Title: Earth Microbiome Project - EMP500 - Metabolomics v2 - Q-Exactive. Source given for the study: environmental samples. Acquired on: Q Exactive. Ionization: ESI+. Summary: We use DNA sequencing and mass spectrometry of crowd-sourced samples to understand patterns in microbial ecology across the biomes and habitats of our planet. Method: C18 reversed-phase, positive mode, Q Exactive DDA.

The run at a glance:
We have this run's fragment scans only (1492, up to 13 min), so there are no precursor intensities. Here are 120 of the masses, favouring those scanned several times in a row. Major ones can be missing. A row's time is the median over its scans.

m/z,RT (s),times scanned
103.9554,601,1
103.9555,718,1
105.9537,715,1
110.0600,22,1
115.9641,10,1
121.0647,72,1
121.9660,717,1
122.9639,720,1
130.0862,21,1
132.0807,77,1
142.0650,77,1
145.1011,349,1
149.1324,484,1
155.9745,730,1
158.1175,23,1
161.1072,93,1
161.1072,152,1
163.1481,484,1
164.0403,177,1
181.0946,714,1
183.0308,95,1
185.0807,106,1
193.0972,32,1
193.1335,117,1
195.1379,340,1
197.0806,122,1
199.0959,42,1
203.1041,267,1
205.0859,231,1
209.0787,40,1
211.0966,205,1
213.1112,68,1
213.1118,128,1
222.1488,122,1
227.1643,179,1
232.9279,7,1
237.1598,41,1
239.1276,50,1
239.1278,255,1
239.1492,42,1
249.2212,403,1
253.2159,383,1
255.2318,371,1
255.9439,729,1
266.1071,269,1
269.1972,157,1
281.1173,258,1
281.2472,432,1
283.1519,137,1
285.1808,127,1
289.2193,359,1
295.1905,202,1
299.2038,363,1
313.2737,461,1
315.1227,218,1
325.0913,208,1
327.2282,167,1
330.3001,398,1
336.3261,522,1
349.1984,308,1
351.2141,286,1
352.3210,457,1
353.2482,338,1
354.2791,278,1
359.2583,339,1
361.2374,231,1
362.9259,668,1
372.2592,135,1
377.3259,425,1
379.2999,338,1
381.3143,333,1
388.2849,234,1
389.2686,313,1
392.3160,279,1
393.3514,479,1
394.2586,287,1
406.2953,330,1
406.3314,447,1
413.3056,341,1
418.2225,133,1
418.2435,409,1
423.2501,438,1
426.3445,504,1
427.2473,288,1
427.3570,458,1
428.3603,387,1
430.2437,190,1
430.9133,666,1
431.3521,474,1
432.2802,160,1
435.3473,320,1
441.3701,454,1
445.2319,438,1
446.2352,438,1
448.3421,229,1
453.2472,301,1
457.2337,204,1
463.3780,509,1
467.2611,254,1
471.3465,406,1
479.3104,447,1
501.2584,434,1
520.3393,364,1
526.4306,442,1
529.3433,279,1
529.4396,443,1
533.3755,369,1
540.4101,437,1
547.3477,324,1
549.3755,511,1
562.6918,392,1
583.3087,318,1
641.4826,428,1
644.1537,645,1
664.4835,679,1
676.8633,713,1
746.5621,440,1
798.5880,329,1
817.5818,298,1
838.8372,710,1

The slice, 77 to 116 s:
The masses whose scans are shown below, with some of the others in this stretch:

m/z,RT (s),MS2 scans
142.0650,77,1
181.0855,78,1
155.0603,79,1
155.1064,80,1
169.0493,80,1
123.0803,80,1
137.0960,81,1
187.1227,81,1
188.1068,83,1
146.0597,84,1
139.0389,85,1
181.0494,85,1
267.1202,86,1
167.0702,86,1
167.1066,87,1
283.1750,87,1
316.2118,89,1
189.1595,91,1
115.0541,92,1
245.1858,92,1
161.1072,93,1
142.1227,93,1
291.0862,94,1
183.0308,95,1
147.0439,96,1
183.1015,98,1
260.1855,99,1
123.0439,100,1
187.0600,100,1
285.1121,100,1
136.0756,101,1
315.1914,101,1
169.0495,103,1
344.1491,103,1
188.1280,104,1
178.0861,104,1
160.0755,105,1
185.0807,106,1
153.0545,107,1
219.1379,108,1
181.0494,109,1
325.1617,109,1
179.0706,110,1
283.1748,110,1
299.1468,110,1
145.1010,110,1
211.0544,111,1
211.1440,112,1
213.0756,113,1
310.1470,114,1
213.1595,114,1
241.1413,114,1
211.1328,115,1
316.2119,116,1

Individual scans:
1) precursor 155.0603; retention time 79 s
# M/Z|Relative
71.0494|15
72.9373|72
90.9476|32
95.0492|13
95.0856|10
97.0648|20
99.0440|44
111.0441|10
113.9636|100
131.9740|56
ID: Low-mass fragments fit 95.0856 C7H11+.

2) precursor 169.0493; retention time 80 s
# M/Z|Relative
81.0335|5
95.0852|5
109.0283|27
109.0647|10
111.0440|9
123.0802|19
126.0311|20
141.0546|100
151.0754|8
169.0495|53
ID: Composition C8H9O4+; not identified further.
Fragment ions:
- 81.0335 = C5H5O+ loss of C3H4O3
- 109.0283 = C6H5O2+ loss of C2H4O2
- 111.0440 = C6H7O2+ loss of C2H2O2
- 126.0311 = C6H6O3+•
- 141.0546 = C7H9O3+ loss of CO
- 169.0495 = C8H9O4+ precursor

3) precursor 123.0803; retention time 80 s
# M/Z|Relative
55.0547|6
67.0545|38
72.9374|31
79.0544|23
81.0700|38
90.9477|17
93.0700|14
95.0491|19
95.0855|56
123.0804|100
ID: Composition C8H11O+; not identified further.
Fragment ions:
- 55.0547 = C4H7+ loss of C4H4O
- 67.0545 = C5H7+ loss of C3H4O
- 79.0544 = C6H7+ loss of C2H4O
- 81.0700 = C6H9+ loss of C2H2O
- 93.0700 = C7H9+ loss of CH2O
- 95.0491 = C6H7O+ loss of C2H4
- 95.0855 = C7H11+ loss of CO
- 123.0804 = C8H11O+ precursor

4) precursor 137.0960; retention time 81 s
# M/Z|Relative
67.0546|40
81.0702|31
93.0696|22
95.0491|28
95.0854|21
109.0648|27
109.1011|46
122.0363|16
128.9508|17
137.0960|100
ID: Composition C9H13O+; not identified further.
Fragment ions:
- 67.0546 = C5H7+ loss of C4H6O
- 81.0702 = C6H9+ loss of C3H4O
- 93.0696 = C7H9+ loss of C2H4O
- 95.0491 = C6H7O+ loss of C3H6
- 95.0854 = C7H11+ loss of C2H2O
- 109.0648 = C7H9O+ loss of C2H4
- 109.1011 = C8H13+ loss of CO
- 137.0960 = C9H13O+ precursor

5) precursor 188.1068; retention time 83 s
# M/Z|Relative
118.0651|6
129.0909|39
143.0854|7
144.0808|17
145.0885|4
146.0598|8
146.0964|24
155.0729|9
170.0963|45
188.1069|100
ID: Composition C12H14NO+; not identified further.
Fragment ions:
- 118.0651 = C8H8N+ loss of C4H6O
- 143.0854 = C11H11+ loss of CH3NO
- 144.0808 = C10H10N+ loss of C2H4O
- 146.0598 = C9H8NO+ loss of C3H6
- 146.0964 = C10H12N+ loss of C2H2O
- 155.0729 = C11H9N+•
- 170.0963 = C12H12N+ loss of H2O
- 188.1069 = C12H14NO+ precursor

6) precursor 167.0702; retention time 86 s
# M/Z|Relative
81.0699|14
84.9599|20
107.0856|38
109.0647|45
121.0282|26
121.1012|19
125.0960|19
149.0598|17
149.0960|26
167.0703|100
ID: Composition C9H11O3+; not identified further.
Fragment ions:
- 81.0699 = C6H9+ loss of C3H2O3
- 109.0647 = C7H9O+ loss of C2H2O2
- 121.0282 = C7H5O2+ loss of C2H6O
- 149.0598 = C9H9O2+ loss of H2O
- 167.0703 = C9H11O3+ precursor

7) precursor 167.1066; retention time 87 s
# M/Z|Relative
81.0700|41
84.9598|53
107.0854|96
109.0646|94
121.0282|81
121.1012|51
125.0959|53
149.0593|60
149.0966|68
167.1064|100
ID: Composition C10H15O2+; not identified further.
Fragment ions:
- 81.0700 = C6H9+ loss of C4H6O2
- 107.0854 = C8H11+ loss of C2H4O2
- 109.0646 = C7H9O+ loss of C3H6O
- 125.0959 = C8H13O+ loss of C2H2O
- 149.0966 = C10H13O+ loss of H2O
- 167.1064 = C10H15O2+ precursor

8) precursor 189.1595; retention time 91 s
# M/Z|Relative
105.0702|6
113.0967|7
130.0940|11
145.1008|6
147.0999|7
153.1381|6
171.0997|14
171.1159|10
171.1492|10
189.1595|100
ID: Best ion formula, uncertain: C9H21N2O2+. A better scan would help confirm this.

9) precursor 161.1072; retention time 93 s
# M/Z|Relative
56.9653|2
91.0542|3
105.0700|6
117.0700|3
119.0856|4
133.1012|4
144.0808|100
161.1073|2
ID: Tentatively Tryptamine, NCCc1c[nH]c2ccccc12 (C10H12N2, [M+H]+).
Ranked candidates for C10H12N2 [M+H]+:
- Tryptamine, NCCc1c[nH]c2ccccc12: 67%
- other: 33%
Fragment ions:
- 105.0700 = C8H9+ loss of C2H4N2
- 144.0808 = C10H10N+ loss of NH3
- 161.1073 = C10H13N2+ precursor

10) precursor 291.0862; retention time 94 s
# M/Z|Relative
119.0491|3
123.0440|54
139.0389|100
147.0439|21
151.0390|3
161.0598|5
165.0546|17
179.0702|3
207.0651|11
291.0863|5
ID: Neutral formula C15H14O6 ([M+H]+); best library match epicatechin, SMILES Oc1cc(O)c2c(c1)OC(c1ccc(O)c(O)c1)C(O)C2. Alternative with the same formula: 3`,4,4`,5,7-Pentahydroxyflavan (Oc1cc(O)c2c(c1)OC(c1ccc(O)c(O)c1)CC2O).
Fragment ions:
- 119.0491 = C8H7O+ loss of C7H8O5
- 123.0440 = C7H7O2+ loss of C8H8O4
- 139.0389 = C7H7O3+ loss of C8H8O3
- 147.0439 = C9H7O2+ loss of C6H8O4
- 151.0390 = C8H7O3+ loss of C7H8O3
- 161.0598 = C10H9O2+ loss of C5H6O4
- 165.0546 = C9H9O3+ loss of C6H6O3
- 179.0702 = C10H11O3+ loss of C5H4O3
- 207.0651 = C11H11O4+ loss of C4H4O2
- 291.0863 = C15H15O6+ precursor

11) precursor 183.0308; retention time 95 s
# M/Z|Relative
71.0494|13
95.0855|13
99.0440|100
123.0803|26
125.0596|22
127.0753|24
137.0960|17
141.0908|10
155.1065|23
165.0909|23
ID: Low-mass fragments fit 71.0494 C4H7O+.

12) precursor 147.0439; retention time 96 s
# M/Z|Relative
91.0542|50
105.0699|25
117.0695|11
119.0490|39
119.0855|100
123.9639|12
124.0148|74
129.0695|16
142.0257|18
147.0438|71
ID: Composition C9H7O2+; not identified further.

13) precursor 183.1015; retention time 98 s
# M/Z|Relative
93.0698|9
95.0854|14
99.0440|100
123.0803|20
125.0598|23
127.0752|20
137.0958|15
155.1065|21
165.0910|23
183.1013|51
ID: Composition C10H15O3+; not identified further.
Fragment ions:
- 93.0698 = C7H9+ loss of C3H6O3
- 95.0854 = C7H11+ loss of C3H4O3
- 99.0440 = C5H7O2+ loss of C5H8O
- 123.0803 = C8H11O+ loss of C2H4O2
- 125.0598 = C7H9O2+ loss of C3H6O
- 127.0752 = C7H11O2+ loss of C3H4O
- 137.0958 = C9H13O+ loss of CH2O2
- 155.1065 = C9H15O2+ loss of CO
- 165.0910 = C10H13O2+ loss of H2O
- 183.1013 = C10H15O3+ precursor

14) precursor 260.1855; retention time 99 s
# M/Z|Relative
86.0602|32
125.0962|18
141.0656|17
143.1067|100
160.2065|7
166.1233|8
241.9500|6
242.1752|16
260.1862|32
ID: Composition C13H26NO4+; not identified further.
Fragment ions:
- 86.0602 = C4H8NO+ loss of C9H18O3
- 125.0962 = C8H13O+ loss of C5H13NO3
- 143.1067 = C8H15O2+ loss of C5H11NO2
- 166.1233 = C10H16NO+
- 242.1752 = C13H24NO3+ loss of H2O
- 260.1862 = C13H26NO4+ precursor

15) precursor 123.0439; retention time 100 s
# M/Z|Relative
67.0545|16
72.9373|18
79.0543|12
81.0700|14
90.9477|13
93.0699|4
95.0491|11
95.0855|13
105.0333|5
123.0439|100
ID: Likely formula C7H6O2 ([M+H]+, ion C7H7O2+).

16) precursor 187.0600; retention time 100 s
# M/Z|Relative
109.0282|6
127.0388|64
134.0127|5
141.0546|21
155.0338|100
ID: Likely formula C8H10O5 ([M+H]+, ion C8H11O5+).
Ranked candidates for C8H10O5 [M+H]+:
- 5,6-dimethoxybenzene-1,2,4-triol, COc1c(O)cc(O)c(O)c1OC: 8%
- 3,6-dimethoxybenzene-1,2,4-triol, COc1cc(O)c(OC)c(O)c1O (in silico): 7%
- 2,4-dimethoxybenzene-1,3,5-triol, COc1c(O)cc(O)c(OC)c1O: 4%
- 4R-Talactone B, COC(=O)CC1=C(O)C(=O)OC1C: 4%
- other: 77%
Fragment ions:
- 109.0282 = C6H5O2+ loss of C2H6O3
- 127.0388 = C6H7O3+ loss of C2H4O2
- 141.0546 = C7H9O3+ loss of CH2O2
- 155.0338 = C7H7O4+ loss of CH4O

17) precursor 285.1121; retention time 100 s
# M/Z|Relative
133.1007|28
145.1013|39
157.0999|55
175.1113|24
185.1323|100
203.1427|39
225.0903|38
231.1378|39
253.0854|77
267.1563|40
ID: Composition C17H17O4+; not identified further.
Fragment ions:
- 185.1323 = C14H17+ loss of C3O4
- 225.0903 = C15H13O2+ loss of C2H4O2
- 253.0854 = C16H13O3+ loss of CH4O

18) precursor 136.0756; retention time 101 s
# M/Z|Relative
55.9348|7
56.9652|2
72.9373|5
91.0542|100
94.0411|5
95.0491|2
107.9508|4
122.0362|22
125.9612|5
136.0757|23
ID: Composition C8H10NO+; not identified further.
Fragment ions:
- 91.0542 = C7H7+ loss of CH3NO
- 136.0757 = C8H10NO+ precursor

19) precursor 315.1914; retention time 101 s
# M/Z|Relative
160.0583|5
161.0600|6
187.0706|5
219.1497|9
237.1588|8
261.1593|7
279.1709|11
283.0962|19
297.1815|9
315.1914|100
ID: Best ion formula, uncertain: C15H27N2O5+. Another ion of the same compound would help confirm this.
Fragment ions:
- 161.0600 = C10H9O2+
- 187.0706 = C7H11N2O4+ loss of C8H16O
- 219.1497 = C13H19N2O+
- 237.1588 = C13H21N2O2+ loss of C2H6O3
- 261.1593 = C15H21N2O2+ loss of 3 H2O
- 279.1709 = C15H23N2O3+ loss of 2 H2O
- 297.1815 = C15H25N2O4+ loss of H2O
- 315.1914 = C15H27N2O5+ precursor

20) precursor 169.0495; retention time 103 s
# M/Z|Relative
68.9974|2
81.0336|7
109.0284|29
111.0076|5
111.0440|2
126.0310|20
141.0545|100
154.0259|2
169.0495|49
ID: Likely formula C8H8O4 ([M+H]+, ion C8H9O4+).
Fragment ions:
- 81.0336 = C5H5O+ loss of C3H4O3
- 109.0284 = C6H5O2+ loss of C2H4O2
- 111.0076 = C5H3O3+ loss of C3H6O
- 126.0310 = C6H6O3+•
- 141.0545 = C7H9O3+ loss of CO
- 169.0495 = C8H9O4+ precursor

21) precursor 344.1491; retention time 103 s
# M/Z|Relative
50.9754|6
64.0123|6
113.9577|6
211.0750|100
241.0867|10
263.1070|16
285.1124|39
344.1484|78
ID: Best ion formula, uncertain: C19H22NO5+.
Fragment ions:
- 211.0750 = C14H11O2+ loss of C5H11NO3
- 241.0867 = C15H13O3+ loss of C4H9NO2
- 263.1070 = C18H15O2+
- 285.1124 = C17H17O4+ loss of C2H5NO
- 344.1484 = C19H22NO5+ precursor

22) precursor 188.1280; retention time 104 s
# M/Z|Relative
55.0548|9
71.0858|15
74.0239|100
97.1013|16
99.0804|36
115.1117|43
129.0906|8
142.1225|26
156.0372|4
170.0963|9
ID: Tentatively 2-amino-4-oxononanoic acid, CCCCCC(=O)CC(N)C(=O)O (C9H17NO3, [M+H]+).
Ranked candidates for C9H17NO3 [M+H]+:
- 2-amino-4-oxononanoic acid, CCCCCC(=O)CC(N)C(=O)O: 68%
- other: 32%
Fragment ions:
- 55.0548 = C4H7+ loss of C5H11NO3
- 71.0858 = C5H11+ loss of C4H7NO3
- 74.0239 = C2H4NO2+ loss of C7H14O
- 97.1013 = C7H13+ loss of C2H5NO3
- 99.0804 = C6H11O+ loss of C3H7NO2
- 115.1117 = C7H15O+ loss of C2H3NO2
- 129.0906 = C7H13O2+ loss of C2H5NO
- 142.1225 = C8H16NO+ loss of CH2O2

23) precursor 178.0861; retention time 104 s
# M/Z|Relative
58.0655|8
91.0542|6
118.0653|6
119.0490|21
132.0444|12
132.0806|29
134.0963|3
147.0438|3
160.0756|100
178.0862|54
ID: Composition C10H12NO2+; not identified further.
Ranked candidates for C10H11NO2 [M+H]+:
- 5-Hydroxytryptophol, OCCc1c[nH]c2ccc(O)cc12: 8%
- 2-(1H-indol-3-yl)ethane-1,1-diol, OC(O)Cc1c[nH]c2ccccc12: 4%
- other: 88%
Fragment ions:
- 58.0655 = C3H8N+ loss of C7H4O2
- 91.0542 = C7H7+ loss of C3H5NO2
- 118.0653 = C8H8N+ loss of C2H4O2
- 119.0490 = C8H7O+ loss of C2H5NO
- 132.0444 = C8H6NO+ loss of C2H6O
- 132.0806 = C9H10N+ loss of CH2O2
- 160.0756 = C10H10NO+ loss of H2O
- 178.0862 = C10H12NO2+ precursor

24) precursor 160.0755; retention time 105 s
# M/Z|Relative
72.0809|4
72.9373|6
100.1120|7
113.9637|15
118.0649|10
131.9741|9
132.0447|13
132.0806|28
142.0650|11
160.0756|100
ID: Composition C10H10NO+; not identified further.
Ranked candidates for C10H9NO [M+H]+:
- Indole-3-acetaldehyde, O=CCc1c[nH]c2ccccc12: 33%
- other: 67%
Fragment ions:
- 118.0649 = C8H8N+ loss of C2H2O
- 132.0447 = C8H6NO+ loss of C2H4
- 132.0806 = C9H10N+ loss of CO
- 142.0650 = C10H8N+ loss of H2O
- 160.0756 = C10H10NO+ precursor

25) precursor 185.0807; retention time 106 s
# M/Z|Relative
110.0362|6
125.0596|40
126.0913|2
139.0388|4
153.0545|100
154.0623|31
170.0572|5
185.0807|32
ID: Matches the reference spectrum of 3,4,5-Trimethoxyphenol. Formula C9H12O4, ion [M+H]+, structure COc1cc(O)cc(OC)c1OC.
Fragment ions:
- 125.0596 = C7H9O2+ loss of C2H4O2
- 139.0388 = C7H7O3+ loss of C2H6O
- 153.0545 = C8H9O3+ loss of CH4O
- 154.0623 = C8H10O3+•
- 185.0807 = C9H13O4+ precursor

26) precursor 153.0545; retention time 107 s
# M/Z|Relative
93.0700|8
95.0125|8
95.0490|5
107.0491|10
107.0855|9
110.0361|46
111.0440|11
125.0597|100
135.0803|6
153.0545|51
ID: Composition C8H9O3+; not identified further. May be an in-source fragment.
Fragment ions:
- 95.0125 = C5H3O2+ loss of C3H6O
- 95.0490 = C6H7O+ loss of C2H2O2
- 107.0491 = C7H7O+ loss of CH2O2
- 110.0361 = C6H6O2+•
- 111.0440 = C6H7O2+ loss of C2H2O
- 125.0597 = C7H9O2+ loss of CO
- 153.0545 = C8H9O3+ precursor

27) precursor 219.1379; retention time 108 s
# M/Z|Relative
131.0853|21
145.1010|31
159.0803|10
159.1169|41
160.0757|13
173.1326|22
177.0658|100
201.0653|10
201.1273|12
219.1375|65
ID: Composition C14H19O2+; not identified further.
Fragment ions:
- 131.0853 = C10H11+ loss of C4H8O2
- 159.0803 = C11H11O+ loss of C3H8O
- 159.1169 = C12H15+ loss of C2H4O2
- 173.1326 = C13H17+ loss of CH2O2
- 201.1273 = C14H17O+ loss of H2O
- 219.1375 = C14H19O2+ precursor

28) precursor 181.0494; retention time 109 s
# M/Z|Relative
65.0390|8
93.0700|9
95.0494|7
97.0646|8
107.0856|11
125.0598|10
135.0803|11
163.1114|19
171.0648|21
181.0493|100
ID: Likely formula C9H8O4 ([M+H]+, ion C9H9O4+).

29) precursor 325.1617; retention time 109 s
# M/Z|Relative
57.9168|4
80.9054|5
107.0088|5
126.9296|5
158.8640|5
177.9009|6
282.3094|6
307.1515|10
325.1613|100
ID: Best ion formula, uncertain: C15H26NaO6+. A better scan would help confirm this.

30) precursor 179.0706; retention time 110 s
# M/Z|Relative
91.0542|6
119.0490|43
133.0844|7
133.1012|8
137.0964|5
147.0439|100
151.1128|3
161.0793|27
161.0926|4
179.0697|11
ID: Tentatively Methyl 4-hydroxycinnamate, COC(=O)C=Cc1ccc(O)cc1 or a related isomer (C10H10O3, [M+H]+).
Ranked candidates for C10H10O3 [M+H]+:
- Methyl 4-hydroxycinnamate, COC(=O)C=Cc1ccc(O)cc1: 38%
- Coniferyl aldehyde, COc1cc(C=CC=O)ccc1O: 7%
- other: 55%
Fragment ions:
- 91.0542 = C7H7+ loss of C3H4O3
- 119.0490 = C8H7O+ loss of C2H4O2
- 147.0439 = C9H7O2+ loss of CH4O
- 179.0697 = C10H11O3+ precursor

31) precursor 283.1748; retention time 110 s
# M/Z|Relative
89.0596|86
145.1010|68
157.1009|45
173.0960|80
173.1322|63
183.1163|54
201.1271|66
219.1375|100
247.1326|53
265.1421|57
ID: Composition C12H27O7+; not identified further. Much of the strong signal is not assigned to this ion.

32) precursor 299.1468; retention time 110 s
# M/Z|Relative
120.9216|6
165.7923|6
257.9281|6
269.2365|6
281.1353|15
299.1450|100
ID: Composition C13H24NaO6+; not identified further. A better scan would help confirm this.

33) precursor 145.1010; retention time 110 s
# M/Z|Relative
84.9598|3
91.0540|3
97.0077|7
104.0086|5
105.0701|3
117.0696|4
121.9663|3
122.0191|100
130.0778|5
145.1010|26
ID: Best ion formula, uncertain: C11H13+. A better scan would help confirm this. Much of the strong signal is not assigned to this ion.

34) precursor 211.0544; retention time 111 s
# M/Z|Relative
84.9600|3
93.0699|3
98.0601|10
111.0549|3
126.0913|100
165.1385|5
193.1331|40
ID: Low-mass fragments fit 98.0601 C5H8NO+.

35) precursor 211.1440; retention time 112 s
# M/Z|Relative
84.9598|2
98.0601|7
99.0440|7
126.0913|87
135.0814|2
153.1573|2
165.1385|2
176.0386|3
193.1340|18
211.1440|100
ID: Tentatively 1-[3-(2-oxopyrrolidin-1-yl)propyl]pyrrolidin-2-one, O=C1CCCN1CCCN1CCCC1=O (C11H18N2O2, [M+H]+).
Ranked candidates for C11H18N2O2 [M+H]+:
- 1-[3-(2-oxopyrrolidin-1-yl)propyl]pyrrolidin-2-one, O=C1CCCN1CCCN1CCCC1=O: 60%
- other: 40%
Fragment ions:
- 98.0601 = C5H8NO+ loss of C6H11NO
- 99.0440 = C5H7O2+ loss of C6H12N2
- 126.0913 = C7H12NO+ loss of C4H7NO
- 193.1340 = C11H17N2O+ loss of H2O
- 211.1440 = C11H19N2O2+ precursor

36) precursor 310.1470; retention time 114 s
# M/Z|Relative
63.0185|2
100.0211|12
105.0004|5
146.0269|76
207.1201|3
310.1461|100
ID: Likely formula C16H23NO3S ([M+H]+, ion C16H24NO3S+).
Ranked candidates for C16H23NO3S [M+H]+:
- CCC(C)(C)c1ccc(OCC2NC(C(=O)O)CS2)cc1: 16%
- Cc1ccc(C(C)(C)C)c(OCC2NC(C(=O)O)CS2)c1: 4%
- other: 80%
Fragment ions:
- 100.0211 = C4H6NS+
- 105.0004 = C3H5O2S+
- 146.0269 = C5H8NO2S+ loss of C11H16O
- 207.1201 = C13H19S+ loss of C3H5NO3
- 310.1461 = C16H24NO3S+ precursor

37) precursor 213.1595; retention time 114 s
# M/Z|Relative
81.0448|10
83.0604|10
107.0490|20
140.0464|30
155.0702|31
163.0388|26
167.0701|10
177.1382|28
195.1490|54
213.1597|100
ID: Likely formula C11H20N2O2 ([M+H]+, ion C11H21N2O2+).
Fragment ions:
- 81.0448 = C4H5N2+ loss of C7H16O2
- 83.0604 = C4H7N2+ loss of C7H14O2
- 107.0490 = C7H7O+
- 177.1382 = C11H17N2+ loss of 2 H2O
- 195.1490 = C11H19N2O+ loss of H2O
- 213.1597 = C11H21N2O2+ precursor

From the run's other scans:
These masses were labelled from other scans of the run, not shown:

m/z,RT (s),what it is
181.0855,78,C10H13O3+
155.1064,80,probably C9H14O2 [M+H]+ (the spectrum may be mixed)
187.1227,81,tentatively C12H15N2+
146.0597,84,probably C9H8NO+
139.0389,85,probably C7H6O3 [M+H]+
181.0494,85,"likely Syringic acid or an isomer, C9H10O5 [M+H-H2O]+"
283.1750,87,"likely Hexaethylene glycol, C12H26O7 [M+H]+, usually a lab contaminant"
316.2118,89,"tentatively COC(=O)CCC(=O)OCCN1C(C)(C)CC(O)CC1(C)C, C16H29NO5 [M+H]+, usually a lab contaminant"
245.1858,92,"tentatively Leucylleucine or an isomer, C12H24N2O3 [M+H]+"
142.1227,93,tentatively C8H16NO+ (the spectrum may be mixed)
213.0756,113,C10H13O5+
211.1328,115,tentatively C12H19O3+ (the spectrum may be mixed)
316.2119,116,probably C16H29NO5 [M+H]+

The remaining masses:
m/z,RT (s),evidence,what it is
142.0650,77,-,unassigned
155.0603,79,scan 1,unassigned
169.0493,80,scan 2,C8H9O4+
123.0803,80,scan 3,C8H11O+
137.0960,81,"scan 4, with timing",probably [M+H-H2O]+ of the molecule that gives 155.1064 (C9H14O2)
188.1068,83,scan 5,C12H14NO+
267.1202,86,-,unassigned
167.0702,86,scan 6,C9H11O3+
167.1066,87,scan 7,C10H15O2+
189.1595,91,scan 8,tentatively C9H21N2O2+
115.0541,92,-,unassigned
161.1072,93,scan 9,"tentatively Tryptamine, C10H12N2 [M+H]+"
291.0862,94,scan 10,"putatively epicatechin or an isomer, C15H14O6 [M+H]+"
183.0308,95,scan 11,unassigned
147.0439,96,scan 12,probably C9H7O2+
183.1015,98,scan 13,C10H15O3+
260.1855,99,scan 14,C13H26NO4+
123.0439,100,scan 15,probably C7H6O2 [M+H]+
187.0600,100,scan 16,probably C8H10O5 [M+H]+
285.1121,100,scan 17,C17H17O4+
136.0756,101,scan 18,C8H10NO+
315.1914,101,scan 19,tentatively C15H27N2O5+
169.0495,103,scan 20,probably C8H8O4 [M+H]+
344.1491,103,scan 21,tentatively C19H22NO5+
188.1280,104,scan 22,"tentatively 2-amino-4-oxononanoic acid, C9H17NO3 [M+H]+"
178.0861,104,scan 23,C10H12NO2+
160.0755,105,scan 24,C10H10NO+
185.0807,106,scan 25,"putatively 3,4,5-Trimethoxyphenol, C9H12O4 [M+H]+"
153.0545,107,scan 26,C8H9O3+
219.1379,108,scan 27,C14H19O2+
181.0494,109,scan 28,probably C9H8O4 [M+H]+
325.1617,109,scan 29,tentatively C15H26NaO6+
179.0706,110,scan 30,"tentatively Methyl 4-hydroxycinnamate or an isomer, C10H10O3 [M+H]+"
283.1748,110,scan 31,probably C12H27O7+ (the spectrum may be mixed)
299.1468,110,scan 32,probably C13H24NaO6+
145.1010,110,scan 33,tentatively C11H13+ (the spectrum may be mixed)
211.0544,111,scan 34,unassigned
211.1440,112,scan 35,"tentatively 1-[3-(2-oxopyrrolidin-1-yl)propyl]pyrrolidin-2-one, C11H18N2O2 [M+H]+"
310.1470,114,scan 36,probably C16H23NO3S [M+H]+
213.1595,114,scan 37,probably C11H20N2O2 [M+H]+
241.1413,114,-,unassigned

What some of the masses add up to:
- At 80 s, 2 masses probably come from one molecule, C9H14O2: 155.1064 [M+H]+ and 137.0960 [M+H-H2O]+.